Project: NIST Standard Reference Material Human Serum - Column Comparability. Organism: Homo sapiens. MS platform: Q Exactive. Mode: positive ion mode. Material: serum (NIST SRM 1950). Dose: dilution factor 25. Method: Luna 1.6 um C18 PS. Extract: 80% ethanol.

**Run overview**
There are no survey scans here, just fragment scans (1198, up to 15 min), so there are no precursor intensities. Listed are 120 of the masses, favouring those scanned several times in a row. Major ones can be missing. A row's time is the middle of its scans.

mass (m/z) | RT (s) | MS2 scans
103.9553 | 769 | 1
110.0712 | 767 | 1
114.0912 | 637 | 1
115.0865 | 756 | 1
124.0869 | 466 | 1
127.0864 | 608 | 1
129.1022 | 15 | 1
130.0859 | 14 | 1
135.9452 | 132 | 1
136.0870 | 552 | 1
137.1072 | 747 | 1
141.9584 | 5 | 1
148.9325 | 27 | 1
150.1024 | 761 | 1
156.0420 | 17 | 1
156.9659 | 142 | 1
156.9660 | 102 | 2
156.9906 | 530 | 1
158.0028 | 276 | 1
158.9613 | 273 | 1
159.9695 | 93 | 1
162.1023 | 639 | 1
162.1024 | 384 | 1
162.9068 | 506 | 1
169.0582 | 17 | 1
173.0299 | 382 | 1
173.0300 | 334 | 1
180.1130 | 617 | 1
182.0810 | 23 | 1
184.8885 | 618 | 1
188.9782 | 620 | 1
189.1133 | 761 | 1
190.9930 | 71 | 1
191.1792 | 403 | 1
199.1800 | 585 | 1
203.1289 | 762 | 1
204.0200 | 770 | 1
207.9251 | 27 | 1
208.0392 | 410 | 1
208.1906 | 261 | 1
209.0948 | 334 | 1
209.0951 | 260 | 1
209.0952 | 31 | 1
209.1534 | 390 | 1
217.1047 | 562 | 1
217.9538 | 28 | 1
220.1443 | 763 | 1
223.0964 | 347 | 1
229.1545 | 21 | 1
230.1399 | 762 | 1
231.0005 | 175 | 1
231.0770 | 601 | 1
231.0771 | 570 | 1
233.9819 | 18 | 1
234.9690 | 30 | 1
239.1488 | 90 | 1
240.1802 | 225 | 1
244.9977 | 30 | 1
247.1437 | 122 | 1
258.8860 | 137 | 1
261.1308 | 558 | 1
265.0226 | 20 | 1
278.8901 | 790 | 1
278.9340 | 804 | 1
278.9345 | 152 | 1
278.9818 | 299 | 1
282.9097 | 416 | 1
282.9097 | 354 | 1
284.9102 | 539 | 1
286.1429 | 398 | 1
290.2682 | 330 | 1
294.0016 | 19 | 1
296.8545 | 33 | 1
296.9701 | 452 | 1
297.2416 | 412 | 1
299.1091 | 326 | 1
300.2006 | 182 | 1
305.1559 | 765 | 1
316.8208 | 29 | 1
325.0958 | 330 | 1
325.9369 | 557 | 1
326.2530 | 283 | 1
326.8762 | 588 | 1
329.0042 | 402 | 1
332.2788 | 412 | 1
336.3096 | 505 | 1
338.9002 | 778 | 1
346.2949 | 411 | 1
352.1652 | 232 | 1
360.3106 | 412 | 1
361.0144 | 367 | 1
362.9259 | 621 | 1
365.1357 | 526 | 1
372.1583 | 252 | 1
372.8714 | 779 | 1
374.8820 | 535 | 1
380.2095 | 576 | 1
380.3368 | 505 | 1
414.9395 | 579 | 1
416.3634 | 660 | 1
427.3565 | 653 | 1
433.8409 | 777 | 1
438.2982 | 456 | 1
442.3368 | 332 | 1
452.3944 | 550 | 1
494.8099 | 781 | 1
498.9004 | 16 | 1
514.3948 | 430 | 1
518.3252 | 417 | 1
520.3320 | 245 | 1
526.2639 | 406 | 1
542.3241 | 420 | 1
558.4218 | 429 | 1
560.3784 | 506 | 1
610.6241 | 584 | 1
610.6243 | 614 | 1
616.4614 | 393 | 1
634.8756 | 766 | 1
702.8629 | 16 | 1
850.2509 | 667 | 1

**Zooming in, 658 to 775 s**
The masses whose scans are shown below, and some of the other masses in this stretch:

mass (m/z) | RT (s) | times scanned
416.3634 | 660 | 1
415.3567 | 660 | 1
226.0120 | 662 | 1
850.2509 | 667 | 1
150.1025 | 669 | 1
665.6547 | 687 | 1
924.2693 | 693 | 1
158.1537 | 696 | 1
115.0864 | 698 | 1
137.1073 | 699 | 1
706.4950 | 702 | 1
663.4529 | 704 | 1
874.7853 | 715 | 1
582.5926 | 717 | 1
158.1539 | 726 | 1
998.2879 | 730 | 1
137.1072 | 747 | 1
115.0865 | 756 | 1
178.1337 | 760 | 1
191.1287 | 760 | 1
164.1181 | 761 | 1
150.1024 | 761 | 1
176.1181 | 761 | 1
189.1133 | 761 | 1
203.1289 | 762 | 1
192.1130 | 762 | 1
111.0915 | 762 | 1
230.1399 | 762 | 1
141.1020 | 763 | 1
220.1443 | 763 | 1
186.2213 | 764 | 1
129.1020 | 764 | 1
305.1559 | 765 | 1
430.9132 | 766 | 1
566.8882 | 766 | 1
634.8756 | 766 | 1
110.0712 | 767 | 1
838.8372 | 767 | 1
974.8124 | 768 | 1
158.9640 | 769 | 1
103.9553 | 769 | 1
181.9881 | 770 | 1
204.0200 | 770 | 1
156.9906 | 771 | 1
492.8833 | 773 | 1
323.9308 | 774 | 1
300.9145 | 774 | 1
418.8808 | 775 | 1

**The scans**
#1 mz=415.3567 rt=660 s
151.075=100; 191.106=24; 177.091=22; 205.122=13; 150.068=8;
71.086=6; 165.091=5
Composition C28H47O2+; not identified further. Estimated probability 0.99.
Peaks:
  205.122: C13H17O2+
  191.106: C12H15O2+
  177.091: C11H13O2+
  165.091: C10H13O2+
  151.075: C9H11O2+
  71.086: C5H11+

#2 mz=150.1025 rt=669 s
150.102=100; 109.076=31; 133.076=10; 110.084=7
Composition C8H12N3+; not identified further. Estimated probability 0.99.
Peaks:
  150.102: C8H12N3+ (precursor)
  133.076: C8H9N2+
  109.076: C6H9N2+

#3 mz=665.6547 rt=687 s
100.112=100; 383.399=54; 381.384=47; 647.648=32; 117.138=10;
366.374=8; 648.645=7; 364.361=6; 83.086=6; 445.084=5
Ion C42H85N2O3+, likely [M+H]+ of C42H84N2O3; structure open. Estimated probability 0.98. Likely class: Fatty Acyls.
Ranked candidates for C42H84N2O3 [M+H]+:
  CCCCCCCCCCCCCCCCCC(=O)NCCCCCCNC(=O)CCCCCCCCCCC(O)CCCCCC (in silico), p=0.18
  CCCCCCCCCCCCCCCCCC(=O)NCCCCCCNC(=O)CC(O)CCCCCCCCCCCCCCC (in silico), p=0.03
  other, p=0.79
Peaks:
  383.399: C24H51N2O+
  381.384: C24H49N2O+
  117.138: C6H17N2+
  100.112: C6H14N+
  83.086: C6H11+

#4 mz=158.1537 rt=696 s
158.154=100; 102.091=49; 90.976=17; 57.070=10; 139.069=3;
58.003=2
Ion C9H20NO+, likely [M+H]+ of C9H19NO; structure open. Estimated probability 0.99.
Ranked candidates for C9H19NO [M+H]+:
  3-methyl-N-(2-methylpropyl)butanamide, CC(C)CNC(=O)CC(C)C, p=0.04
  N,N-dibutylformamide, CCCCN(C=O)CCCC, p=0.04
  N-(2-methylpropyl)pentanamide, CCCCC(=O)NCC(C)C, p=0.04
  other, p=0.88
Peaks:
  158.154: C9H20NO+ (precursor)
  102.091: C5H12NO+
  57.070: C4H9+

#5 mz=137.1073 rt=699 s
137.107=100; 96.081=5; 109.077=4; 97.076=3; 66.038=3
Composition C8H13N2+; not identified further. Estimated probability 1.00.
Peaks:
  137.107: C8H13N2+ (precursor)
  109.077: C6H9N2+
  97.076: C5H9N2+
  96.081: C6H10N+

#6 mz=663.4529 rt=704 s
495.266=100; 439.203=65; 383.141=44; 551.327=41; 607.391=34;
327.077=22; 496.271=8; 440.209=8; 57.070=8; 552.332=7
Tentative: Tris(2,4-di-tert-butylphenyl)phosphate (C42H63O4P, [M+H]+), CC(C)(C)c1ccc(OP(=O)(Oc2ccc(C(C)(C)C)cc2C(C)(C)C)Oc2ccc(C(C)(C)C)cc2C(C)(C)C)c(C(C)(C)C)c1, or a close isomer. Belongs to Organic acids and derivatives > Organic phosphoric acids and derivatives.
Peaks:
  607.391: C38H56O4P+
  551.327: C34H48O4P+
  495.266: C30H40O4P+
  439.203: C26H32O4P+
  383.141: C22H24O4P+
  327.077: C18H16O4P+

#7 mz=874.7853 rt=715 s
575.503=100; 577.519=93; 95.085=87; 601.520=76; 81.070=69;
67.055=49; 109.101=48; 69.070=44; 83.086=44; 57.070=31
Level 3: TG 52:3 | C55H100O6 | [M+NH4]+.
Peaks:
  601.520: C39H69O4+
  577.519: C37H69O4+
  575.503: C37H67O4+
  109.101: C8H13+
  95.085: C7H11+
  83.086: C6H11+
  81.070: C6H9+
  69.070: C5H9+
  67.055: C5H7+
  57.070: C4H9+

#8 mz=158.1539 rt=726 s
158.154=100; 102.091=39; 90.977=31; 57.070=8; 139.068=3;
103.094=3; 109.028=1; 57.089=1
Ion C9H20NO+, likely [M+H]+ of C9H19NO; structure open. Estimated probability 0.99.
Ranked candidates for C9H19NO [M+H]+:
  3-methyl-N-(2-methylpropyl)butanamide, CC(C)CNC(=O)CC(C)C, p=0.04
  N,N-dibutylformamide, CCCCN(C=O)CCCC, p=0.04
  N-(2-methylpropyl)pentanamide, CCCCC(=O)NCC(C)C, p=0.04
  other, p=0.88
Peaks:
  158.154: C9H20NO+ (precursor)
  102.091: C5H12NO+
  57.070: C4H9+

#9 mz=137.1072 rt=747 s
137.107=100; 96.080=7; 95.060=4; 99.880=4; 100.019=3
Composition C8H13N2+; not identified further. Estimated probability 0.99.
Peaks:
  137.107: C8H13N2+ (precursor)
  96.080: C6H10N+
  95.060: C5H7N2+

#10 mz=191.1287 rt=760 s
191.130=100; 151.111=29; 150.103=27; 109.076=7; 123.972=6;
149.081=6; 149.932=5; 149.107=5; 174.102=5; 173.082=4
Ion formula probably C10H15N4+. Estimated probability 0.84.
Peaks:
  191.130: C10H15N4+ (precursor)
  174.102: C10H12N3+
  151.111: C8H13N3+•
  150.103: C8H12N3+
  149.107: C9H13N2+
  149.081: C7H9N4+
  109.076: C6H9N2+

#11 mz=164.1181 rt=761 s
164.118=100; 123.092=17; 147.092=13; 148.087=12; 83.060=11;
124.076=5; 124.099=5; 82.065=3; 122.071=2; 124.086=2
Composition C9H14N3+; not identified further. Estimated probability 1.00.
Peaks:
  164.118: C9H14N3+ (precursor)
  148.087: C8H10N3+
  147.092: C9H11N2+
  124.086: C6H10N3+
  123.092: C7H11N2+
  122.071: C6H8N3+
  83.060: C4H7N2+
  82.065: C5H8N+

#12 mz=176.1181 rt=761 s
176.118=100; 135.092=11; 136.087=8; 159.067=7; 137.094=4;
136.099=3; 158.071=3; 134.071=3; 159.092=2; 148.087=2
Composition C10H14N3+; not identified further. Estimated probability 0.95.
Peaks:
  176.118: C10H14N3+ (precursor)
  159.092: C10H11N2+
  148.087: C8H10N3+
  137.094: C7H11N3+•
  136.099: C8H12N2+•
  136.087: C7H10N3+
  135.092: C8H11N2+
  134.071: C7H8N3+

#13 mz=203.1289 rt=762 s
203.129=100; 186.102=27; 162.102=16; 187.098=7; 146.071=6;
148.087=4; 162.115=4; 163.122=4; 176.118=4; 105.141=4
Ion formula probably C11H15N4+. Estimated probability 0.82.
Peaks:
  203.129: C11H15N4+ (precursor)
  187.098: C10H11N4+
  186.102: C11H12N3+
  176.118: C10H14N3+
  163.122: C10H15N2+
  162.115: C10H14N2+•
  162.102: C9H12N3+
  148.087: C8H10N3+
  146.071: C8H8N3+

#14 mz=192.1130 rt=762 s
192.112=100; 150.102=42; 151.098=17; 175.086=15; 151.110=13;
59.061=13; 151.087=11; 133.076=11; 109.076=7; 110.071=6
Composition C10H14N3O+; not identified further. Estimated probability 0.98.
Peaks:
  192.112: C10H14N3O+ (precursor)
  175.086: C10H11N2O+
  151.110: C8H13N3+•
  151.087: C8H11N2O+
  150.102: C8H12N3+
  133.076: C8H9N2+
  110.071: C5H8N3+
  109.076: C6H9N2+
  59.061: C2H7N2+

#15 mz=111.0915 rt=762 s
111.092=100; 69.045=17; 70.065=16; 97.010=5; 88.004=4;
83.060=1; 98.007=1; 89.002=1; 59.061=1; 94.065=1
Composition C6H11N2+; not identified further. Estimated probability 0.99.
Peaks:
  111.092: C6H11N2+ (precursor)
  94.065: C6H8N+
  83.060: C4H7N2+
  70.065: C4H8N+
  69.045: C3H5N2+
  59.061: C2H7N2+

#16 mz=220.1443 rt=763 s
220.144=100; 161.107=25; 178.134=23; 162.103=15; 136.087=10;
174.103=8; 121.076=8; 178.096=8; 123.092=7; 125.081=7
Composition C12H18N3O+; not identified further. Estimated probability 0.95.
Peaks:
  220.144: C12H18N3O+ (precursor)
  178.134: C10H16N3+
  174.103: C10H12N3+
  162.103: C9H12N3+
  161.107: C10H13N2+
  136.087: C7H10N3+
  123.092: C7H11N2+
  121.076: C7H9N2+

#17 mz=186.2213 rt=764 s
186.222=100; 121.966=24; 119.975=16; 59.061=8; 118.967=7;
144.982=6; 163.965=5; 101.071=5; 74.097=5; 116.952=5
Composition C12H28N+; not identified further. A better scan would help confirm this.

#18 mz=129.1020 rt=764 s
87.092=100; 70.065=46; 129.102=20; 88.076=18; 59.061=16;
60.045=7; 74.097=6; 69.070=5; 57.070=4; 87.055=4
Composition C6H13N2O+; not identified further. Estimated probability 1.00.
Peaks:
  129.102: C6H13N2O+ (precursor)
  88.076: C4H10NO+
  87.092: C4H11N2+
  74.097: C4H12N+
  70.065: C4H8N+
  69.070: C5H9+
  60.045: C2H6NO+
  59.061: C2H7N2+
  57.070: C4H9+

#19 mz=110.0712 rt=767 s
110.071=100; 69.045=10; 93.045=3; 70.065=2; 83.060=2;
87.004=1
Composition C5H8N3+; not identified further. Estimated probability 1.00.
Peaks:
  110.071: C5H8N3+ (precursor)
  93.045: C5H5N2+
  83.060: C4H7N2+
  70.065: C4H8N+
  69.045: C3H5N2+

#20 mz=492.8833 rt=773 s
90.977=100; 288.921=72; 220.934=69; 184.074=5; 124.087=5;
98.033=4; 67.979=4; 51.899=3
Likely inorganic or metal-containing ion. Estimated probability 0.80.

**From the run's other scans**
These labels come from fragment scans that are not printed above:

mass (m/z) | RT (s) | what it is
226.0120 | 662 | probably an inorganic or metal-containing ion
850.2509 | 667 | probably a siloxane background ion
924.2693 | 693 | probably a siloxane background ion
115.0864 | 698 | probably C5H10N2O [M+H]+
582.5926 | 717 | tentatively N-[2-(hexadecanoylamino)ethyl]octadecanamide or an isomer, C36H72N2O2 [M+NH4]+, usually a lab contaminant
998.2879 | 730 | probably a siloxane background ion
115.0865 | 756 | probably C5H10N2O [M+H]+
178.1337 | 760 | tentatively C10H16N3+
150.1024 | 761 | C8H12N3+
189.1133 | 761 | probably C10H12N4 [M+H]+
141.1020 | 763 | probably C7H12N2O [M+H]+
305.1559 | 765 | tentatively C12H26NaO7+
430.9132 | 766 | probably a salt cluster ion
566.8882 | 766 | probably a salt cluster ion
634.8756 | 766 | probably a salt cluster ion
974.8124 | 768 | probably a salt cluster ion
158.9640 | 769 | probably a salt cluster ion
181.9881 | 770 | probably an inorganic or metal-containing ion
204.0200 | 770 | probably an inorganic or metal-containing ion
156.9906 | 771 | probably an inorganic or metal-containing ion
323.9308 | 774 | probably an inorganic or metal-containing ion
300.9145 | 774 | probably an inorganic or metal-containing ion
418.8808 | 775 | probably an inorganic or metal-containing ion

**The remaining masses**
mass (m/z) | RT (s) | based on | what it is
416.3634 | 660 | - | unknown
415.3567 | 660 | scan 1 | C28H47O2+
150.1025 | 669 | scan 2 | C8H12N3+
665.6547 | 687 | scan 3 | probably C42H84N2O3 [M+H]+
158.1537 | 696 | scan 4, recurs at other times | probably C9H19NO [M+H]+ (perhaps background, or a peak's tail)
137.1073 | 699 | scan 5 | C8H13N2+
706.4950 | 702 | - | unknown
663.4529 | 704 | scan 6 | tentatively Tris(2,4-di-tert-butylphenyl)phosphate or an isomer, C42H63O4P [M+H]+, usually a lab contaminant
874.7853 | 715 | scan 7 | TG 52:3, C55H100O6 [M+NH4]+
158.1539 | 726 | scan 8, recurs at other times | probably C9H19NO [M+H]+ (perhaps background, or a peak's tail)
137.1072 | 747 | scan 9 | C8H13N2+
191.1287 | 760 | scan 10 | tentatively C10H15N4+
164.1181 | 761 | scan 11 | C9H14N3+
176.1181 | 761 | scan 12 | C10H14N3+
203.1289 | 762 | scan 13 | tentatively C11H15N4+
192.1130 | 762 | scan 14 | C10H14N3O+
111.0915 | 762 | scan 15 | C6H11N2+
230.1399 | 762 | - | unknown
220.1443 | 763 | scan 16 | C12H18N3O+
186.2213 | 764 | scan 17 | probably C12H28N+
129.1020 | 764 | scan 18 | C6H13N2O+
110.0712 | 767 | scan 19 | C5H8N3+
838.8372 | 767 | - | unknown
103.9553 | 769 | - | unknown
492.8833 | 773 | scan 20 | probably an inorganic or metal-containing ion